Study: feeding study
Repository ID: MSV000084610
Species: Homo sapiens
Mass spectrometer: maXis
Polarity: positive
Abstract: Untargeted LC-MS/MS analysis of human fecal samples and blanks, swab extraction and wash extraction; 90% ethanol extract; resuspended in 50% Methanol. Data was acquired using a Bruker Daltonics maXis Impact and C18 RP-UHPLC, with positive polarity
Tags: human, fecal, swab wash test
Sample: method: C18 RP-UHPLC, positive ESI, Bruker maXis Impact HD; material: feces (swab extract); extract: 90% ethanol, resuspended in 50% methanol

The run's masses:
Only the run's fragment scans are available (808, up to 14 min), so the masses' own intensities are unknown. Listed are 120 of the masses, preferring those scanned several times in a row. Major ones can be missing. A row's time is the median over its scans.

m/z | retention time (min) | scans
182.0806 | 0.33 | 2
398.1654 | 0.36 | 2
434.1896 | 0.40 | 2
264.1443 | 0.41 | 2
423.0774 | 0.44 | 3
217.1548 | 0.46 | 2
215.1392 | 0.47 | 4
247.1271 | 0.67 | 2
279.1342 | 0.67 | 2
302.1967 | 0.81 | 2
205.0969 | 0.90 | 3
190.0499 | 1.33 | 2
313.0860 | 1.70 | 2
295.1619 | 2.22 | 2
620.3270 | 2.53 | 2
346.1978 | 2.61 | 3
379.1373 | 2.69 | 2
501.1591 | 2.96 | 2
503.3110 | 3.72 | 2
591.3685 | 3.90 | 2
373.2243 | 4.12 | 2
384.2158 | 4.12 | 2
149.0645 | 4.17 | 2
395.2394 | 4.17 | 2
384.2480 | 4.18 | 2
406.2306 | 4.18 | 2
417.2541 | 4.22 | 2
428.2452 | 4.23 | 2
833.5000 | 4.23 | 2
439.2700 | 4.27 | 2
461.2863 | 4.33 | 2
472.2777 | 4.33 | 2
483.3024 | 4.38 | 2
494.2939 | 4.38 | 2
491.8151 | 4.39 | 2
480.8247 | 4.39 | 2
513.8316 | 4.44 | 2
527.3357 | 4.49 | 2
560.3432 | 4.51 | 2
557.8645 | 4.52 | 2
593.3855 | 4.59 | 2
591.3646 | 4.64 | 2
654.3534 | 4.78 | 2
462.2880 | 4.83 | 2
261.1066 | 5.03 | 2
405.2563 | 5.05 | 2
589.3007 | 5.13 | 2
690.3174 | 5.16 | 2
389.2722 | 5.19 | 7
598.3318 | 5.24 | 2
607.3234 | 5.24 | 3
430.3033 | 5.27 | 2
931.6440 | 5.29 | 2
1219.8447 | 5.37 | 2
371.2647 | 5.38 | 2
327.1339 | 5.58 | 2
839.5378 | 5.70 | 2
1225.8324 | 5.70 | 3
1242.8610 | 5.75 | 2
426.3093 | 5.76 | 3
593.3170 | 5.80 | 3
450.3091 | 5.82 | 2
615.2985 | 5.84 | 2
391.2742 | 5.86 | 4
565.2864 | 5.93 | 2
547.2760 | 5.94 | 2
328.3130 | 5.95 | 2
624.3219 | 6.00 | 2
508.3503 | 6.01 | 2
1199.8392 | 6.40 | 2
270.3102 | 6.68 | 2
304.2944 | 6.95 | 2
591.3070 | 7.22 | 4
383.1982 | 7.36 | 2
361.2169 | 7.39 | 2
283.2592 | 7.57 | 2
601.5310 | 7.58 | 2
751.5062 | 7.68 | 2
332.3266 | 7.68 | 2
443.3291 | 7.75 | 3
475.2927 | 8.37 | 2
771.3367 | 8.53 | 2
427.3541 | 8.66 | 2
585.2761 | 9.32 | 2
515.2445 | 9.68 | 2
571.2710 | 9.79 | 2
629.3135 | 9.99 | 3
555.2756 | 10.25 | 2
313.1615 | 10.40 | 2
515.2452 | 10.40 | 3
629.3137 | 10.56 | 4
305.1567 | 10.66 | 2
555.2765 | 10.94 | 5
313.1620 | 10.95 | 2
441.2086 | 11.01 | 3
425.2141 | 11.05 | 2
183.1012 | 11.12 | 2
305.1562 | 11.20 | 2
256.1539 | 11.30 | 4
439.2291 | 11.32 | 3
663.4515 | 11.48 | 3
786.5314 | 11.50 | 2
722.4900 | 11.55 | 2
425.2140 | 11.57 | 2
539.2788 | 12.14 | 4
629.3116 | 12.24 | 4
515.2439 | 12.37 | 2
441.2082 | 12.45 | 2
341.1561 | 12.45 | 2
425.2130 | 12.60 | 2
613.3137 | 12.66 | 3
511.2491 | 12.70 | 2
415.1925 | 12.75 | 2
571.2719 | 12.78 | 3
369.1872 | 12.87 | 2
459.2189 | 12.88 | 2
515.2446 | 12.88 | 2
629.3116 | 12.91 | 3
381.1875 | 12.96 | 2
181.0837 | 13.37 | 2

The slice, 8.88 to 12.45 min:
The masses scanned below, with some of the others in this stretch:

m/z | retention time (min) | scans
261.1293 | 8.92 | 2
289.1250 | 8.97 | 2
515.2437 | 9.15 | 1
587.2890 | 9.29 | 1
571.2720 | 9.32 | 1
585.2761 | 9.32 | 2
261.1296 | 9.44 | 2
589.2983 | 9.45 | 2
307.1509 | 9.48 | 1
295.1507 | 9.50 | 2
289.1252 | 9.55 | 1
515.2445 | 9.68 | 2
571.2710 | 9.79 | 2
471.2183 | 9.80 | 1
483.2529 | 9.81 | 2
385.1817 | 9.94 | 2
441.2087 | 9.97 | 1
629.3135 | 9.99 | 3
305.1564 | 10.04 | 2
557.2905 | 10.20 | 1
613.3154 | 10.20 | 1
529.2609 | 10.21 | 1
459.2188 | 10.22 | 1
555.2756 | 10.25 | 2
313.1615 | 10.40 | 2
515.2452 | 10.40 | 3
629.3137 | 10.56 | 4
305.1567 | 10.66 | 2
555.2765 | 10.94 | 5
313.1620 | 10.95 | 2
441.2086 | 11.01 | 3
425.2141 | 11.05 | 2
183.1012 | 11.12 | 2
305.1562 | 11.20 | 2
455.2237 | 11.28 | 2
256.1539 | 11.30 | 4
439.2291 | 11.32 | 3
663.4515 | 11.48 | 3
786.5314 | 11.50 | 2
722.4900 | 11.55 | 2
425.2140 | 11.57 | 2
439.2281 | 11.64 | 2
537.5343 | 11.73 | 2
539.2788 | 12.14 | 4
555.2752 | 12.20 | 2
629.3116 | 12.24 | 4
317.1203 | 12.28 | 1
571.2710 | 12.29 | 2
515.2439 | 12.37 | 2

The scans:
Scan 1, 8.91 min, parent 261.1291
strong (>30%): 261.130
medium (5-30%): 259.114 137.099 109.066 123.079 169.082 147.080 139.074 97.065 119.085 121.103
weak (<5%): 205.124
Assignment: Low-mass fragments fit 121.103 C9H13+, 109.066 C7H9O+.

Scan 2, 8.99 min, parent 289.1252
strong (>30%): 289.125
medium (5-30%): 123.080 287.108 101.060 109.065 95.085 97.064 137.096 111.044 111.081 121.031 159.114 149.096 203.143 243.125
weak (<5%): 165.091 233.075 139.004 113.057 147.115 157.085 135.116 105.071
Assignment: Low-mass fragments fit 105.071 C8H9+. Tentative formulas, best first: C11H22NaO7+ 0.12.

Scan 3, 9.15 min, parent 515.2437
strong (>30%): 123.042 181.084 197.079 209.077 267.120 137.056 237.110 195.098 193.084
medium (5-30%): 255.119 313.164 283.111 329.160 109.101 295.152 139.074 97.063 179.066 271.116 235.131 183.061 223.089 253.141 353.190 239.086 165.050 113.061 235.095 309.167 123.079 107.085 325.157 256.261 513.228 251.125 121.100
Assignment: Losses from the precursor: C6H10O5 to 353.190. Low-mass fragments fit 113.061 C6H9O2+, 109.101 C8H13+.

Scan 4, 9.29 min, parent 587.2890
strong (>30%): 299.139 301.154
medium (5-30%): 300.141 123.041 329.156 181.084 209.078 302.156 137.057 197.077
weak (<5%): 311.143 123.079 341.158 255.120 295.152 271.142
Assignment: Best ion formula, uncertain: C33H39N4O6+. Estimated probability 0.73.
Peak formulas, by exact mass: 123.041 C2H7N2O4+; 137.057 C3H9N2O4+; 181.084 C5H13N2O5+; 197.077 C5H13N2O6+; 209.078 C6H13N2O6+; 299.139 C17H19N2O3+; 301.154 C17H21N2O3+; 329.156 C23H21O2+
Structure candidates for C33H38N4O6 [M+H]+, most likely first: C=CC1=C(C)C(=O)NC1=Cc1[nH]c(Cc2[nH]c(CC3=NC(=O)C(CC)=C3C)c(C)c2CCC(=O)O)c(CCC(=O)O)c1C, p=0.42; not listed, p=0.58

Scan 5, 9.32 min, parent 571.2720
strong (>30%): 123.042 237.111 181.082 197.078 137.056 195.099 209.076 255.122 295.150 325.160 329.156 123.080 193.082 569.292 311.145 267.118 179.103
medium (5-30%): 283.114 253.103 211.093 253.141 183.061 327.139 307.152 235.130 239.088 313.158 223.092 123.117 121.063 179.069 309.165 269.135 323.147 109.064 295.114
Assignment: Low-mass fragments fit 123.117 C9H15+. Tentative formulas, best first: C26H44NaO12+ 0.12.

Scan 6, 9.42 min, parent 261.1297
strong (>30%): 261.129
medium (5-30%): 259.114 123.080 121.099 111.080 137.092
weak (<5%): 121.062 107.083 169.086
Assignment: Best ion formula, uncertain: C19H17O+. A better scan would help confirm this.

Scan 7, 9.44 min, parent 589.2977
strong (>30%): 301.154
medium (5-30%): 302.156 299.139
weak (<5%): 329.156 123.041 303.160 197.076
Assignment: Best ion formula, uncertain: C33H41N4O6+. A better scan would help confirm this. Estimated probability 0.70.
Peak formulas, by exact mass: 299.139 C17H19N2O3+
Structure candidates for C33H40N4O6 [M+H]+, most likely first: CCC1=C(C)C(=Cc2[nH]c(Cc3[nH]c(C=C4NC(=O)C(CC)=C4C)c(C)c3CCC(=O)O)c(CCC(=O)O)c2C)NC1=O, p=0.16; CCC1=C(C)C(=Cc2[nH]c(Cc3[nH]c(C=C4NC(=O)C(C)=C4CC)c(C)c3CCC(=O)O)c(CCC(=O)O)c2C)NC1=O, p=0.12; CCC1=C(C)C(=O)N=C1Cc1[nH]c(Cc2[nH]c(CC3=NC(=O)C(C)=C3CC)c(C)c2CCC(=O)O)c(CCC(=O)O)c1C, p=0.04; not listed, p=0.68

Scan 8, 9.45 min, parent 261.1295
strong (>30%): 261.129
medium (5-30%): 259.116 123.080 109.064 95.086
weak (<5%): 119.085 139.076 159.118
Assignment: Best ion formula, uncertain: C19H17O+. A better scan would help confirm this.

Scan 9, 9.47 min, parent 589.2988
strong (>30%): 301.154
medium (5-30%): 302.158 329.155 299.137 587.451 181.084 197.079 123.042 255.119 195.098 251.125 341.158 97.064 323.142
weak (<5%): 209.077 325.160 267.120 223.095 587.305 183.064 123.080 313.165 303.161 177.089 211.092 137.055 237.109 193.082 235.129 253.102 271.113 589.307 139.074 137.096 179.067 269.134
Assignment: Best ion formula, uncertain: C33H41N4O6+. A better scan would help confirm this. Estimated probability 0.70.
Peak formulas, by exact mass: 97.064 C6H9O+; 195.098 C6H15N2O5+; 209.077 C6H13N2O6+; 223.095 C12H15O4+; 251.125 C9H19N2O6+; 255.119 C20H15+; 301.154 C17H21N2O3+; 323.142 C24H19O+; 325.160 C24H21O+; 329.155 C23H21O2+
Structure candidates for C33H40N4O6 [M+H]+, most likely first: CCC1=C(C)C(=Cc2[nH]c(Cc3[nH]c(C=C4NC(=O)C(CC)=C4C)c(C)c3CCC(=O)O)c(CCC(=O)O)c2C)NC1=O, p=0.16; CCC1=C(C)C(=Cc2[nH]c(Cc3[nH]c(C=C4NC(=O)C(C)=C4CC)c(C)c3CCC(=O)O)c(CCC(=O)O)c2C)NC1=O, p=0.12; CCC1=C(C)C(=O)N=C1Cc1[nH]c(Cc2[nH]c(CC3=NC(=O)C(C)=C3CC)c(C)c2CCC(=O)O)c(CCC(=O)O)c1C, p=0.04; not listed, p=0.68

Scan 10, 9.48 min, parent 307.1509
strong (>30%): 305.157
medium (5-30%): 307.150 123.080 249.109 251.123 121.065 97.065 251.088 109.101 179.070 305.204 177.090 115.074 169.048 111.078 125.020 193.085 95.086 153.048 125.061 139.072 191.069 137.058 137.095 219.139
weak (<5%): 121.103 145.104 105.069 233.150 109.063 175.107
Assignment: Low-mass fragments fit 125.061 C7H9O2+, 95.086 C7H11+.

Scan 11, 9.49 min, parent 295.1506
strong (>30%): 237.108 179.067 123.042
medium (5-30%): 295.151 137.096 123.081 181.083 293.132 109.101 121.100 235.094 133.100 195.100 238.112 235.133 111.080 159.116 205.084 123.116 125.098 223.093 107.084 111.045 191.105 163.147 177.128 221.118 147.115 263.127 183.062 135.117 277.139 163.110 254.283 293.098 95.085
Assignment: Tentative formulas, best first: C14H24NaO5+ 0.08.

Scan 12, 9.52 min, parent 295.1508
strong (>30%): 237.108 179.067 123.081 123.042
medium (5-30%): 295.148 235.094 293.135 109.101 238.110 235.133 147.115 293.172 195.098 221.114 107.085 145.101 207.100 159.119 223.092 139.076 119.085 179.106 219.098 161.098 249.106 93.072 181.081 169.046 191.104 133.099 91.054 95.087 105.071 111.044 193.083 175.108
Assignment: Low-mass fragments fit 145.101 C11H13+, 105.071 C8H9+, 95.087 C7H11+.

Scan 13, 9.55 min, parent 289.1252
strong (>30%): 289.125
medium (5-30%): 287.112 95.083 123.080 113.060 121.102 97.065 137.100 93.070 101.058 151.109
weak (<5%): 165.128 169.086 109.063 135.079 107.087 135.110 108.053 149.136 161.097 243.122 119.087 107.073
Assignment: Losses from the precursor: C6H12O6 to 109.063. Low-mass fragments fit 121.102 C9H13+, 93.070 C7H9+. Tentative formulas, best first: C11H22NaO7+ 0.18.

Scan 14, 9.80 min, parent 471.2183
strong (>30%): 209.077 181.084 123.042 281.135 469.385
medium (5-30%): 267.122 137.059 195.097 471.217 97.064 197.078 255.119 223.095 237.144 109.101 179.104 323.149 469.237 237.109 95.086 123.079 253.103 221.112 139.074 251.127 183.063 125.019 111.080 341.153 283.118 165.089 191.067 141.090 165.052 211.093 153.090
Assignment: Low-mass fragments fit 95.086 C7H11+.

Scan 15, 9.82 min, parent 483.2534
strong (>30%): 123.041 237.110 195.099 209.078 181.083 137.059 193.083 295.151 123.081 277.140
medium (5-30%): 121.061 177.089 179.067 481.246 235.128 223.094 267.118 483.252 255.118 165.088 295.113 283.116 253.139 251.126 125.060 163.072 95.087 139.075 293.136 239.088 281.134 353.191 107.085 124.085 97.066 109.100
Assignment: Low-mass fragments fit 95.087 C7H11+.

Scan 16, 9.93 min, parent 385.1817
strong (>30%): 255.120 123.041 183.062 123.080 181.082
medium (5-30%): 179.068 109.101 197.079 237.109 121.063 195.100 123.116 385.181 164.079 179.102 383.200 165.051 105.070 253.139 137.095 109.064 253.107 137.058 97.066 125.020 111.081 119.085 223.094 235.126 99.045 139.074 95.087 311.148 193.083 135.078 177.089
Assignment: Losses from the precursor: C5H8O4 to 253.139. Low-mass fragments fit 105.070 C8H9+, 99.045 C5H7O2+, 97.066 C6H9O+, 95.087 C7H11+.

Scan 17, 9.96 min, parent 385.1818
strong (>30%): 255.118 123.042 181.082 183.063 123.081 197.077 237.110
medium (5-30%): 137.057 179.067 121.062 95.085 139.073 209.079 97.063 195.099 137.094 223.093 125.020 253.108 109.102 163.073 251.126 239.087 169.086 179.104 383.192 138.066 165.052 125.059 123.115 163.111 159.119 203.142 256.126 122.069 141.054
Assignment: Low-mass fragments fit 109.102 C8H13+.

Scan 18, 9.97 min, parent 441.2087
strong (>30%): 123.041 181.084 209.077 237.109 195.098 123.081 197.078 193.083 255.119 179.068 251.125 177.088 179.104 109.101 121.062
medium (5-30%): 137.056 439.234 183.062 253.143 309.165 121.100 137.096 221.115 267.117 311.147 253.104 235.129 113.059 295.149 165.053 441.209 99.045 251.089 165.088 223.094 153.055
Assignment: Best ion formula, uncertain: C20H34NaO9+. A better scan would help confirm this. Estimated probability 0.64.
Peak formulas, by exact mass: 99.045 C5H7O2+; 109.101 C8H13+; 113.059 C6H9O2+; 121.062 C6H10NaO+; 123.041 C5H8NaO2+; 137.096 C9H13O+; 153.055 C8H9O3+; 165.053 C7H10NaO3+; 165.088 C8H14NaO2+; 177.088 C9H14NaO2+; 179.068 C8H12NaO3+; 179.104 C9H16NaO2+; 183.062 C7H12NaO4+; 193.083 C9H14NaO3+; 195.098 C9H16NaO3+; 197.078 C8H14NaO4+; 209.077 C9H14NaO4+; 221.115 C11H18NaO3+; 223.094 C10H16NaO4+; 235.129 C12H20NaO3+; 237.109 C11H18NaO4+; 251.089 C11H16NaO5+ (loss of C9H18O4); 251.125 C12H20NaO4+ (loss of C8H14O5); 253.104 C11H18NaO5+ (loss of C9H16O4); 255.119 C11H20NaO5+ (loss of C9H14O4); 295.149 C14H24NaO5+ (loss of C6H10O4); 309.165 C15H26NaO5+ (loss of C5H8O4); 441.209 precursor

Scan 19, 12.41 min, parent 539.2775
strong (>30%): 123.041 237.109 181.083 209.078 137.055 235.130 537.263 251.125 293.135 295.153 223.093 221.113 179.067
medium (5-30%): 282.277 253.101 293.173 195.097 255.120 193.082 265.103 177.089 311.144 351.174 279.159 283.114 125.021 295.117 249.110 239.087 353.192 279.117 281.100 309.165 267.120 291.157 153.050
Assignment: Tentative formulas, best first: C27H43N2O7S+ 0.11.

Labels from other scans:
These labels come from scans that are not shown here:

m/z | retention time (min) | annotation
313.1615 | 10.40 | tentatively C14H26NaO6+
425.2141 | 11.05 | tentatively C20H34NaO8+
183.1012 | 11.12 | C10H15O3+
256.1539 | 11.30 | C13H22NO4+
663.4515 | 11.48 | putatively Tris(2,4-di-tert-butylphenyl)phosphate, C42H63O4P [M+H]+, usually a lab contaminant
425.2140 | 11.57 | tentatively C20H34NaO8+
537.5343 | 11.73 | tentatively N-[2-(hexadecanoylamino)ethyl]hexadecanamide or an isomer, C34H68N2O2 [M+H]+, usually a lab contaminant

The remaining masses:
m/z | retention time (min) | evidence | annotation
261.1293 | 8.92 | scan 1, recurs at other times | unknown (perhaps background, or a peak's tail)
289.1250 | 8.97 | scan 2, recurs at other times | unknown (perhaps background, or a peak's tail)
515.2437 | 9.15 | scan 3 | unknown
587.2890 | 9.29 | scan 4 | tentatively C33H39N4O6+
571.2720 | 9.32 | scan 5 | unknown
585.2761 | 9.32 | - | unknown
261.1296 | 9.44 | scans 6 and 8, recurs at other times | tentatively C19H17O+ (perhaps background, or a peak's tail)
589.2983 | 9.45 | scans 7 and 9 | tentatively C33H41N4O6+
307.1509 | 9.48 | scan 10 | unknown
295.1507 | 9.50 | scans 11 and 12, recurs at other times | unknown (perhaps background, or a peak's tail)
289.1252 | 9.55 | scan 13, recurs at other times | unknown (perhaps background, or a peak's tail)
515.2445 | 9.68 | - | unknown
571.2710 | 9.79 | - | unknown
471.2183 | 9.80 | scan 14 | unknown
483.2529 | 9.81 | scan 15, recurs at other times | unknown (perhaps background, or a peak's tail)
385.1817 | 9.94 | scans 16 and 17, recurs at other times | unknown (perhaps background, or a peak's tail)
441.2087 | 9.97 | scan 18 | tentatively C20H34NaO9+
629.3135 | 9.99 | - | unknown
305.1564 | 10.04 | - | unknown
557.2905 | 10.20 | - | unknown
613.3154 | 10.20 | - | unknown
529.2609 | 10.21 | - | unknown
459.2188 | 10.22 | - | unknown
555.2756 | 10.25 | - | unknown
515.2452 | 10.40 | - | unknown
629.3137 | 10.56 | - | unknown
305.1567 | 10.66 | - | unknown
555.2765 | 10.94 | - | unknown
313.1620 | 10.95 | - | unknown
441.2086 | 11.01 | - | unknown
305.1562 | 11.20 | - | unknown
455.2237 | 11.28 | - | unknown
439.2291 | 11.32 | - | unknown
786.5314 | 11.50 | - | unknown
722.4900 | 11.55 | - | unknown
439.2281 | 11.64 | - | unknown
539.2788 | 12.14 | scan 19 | unknown
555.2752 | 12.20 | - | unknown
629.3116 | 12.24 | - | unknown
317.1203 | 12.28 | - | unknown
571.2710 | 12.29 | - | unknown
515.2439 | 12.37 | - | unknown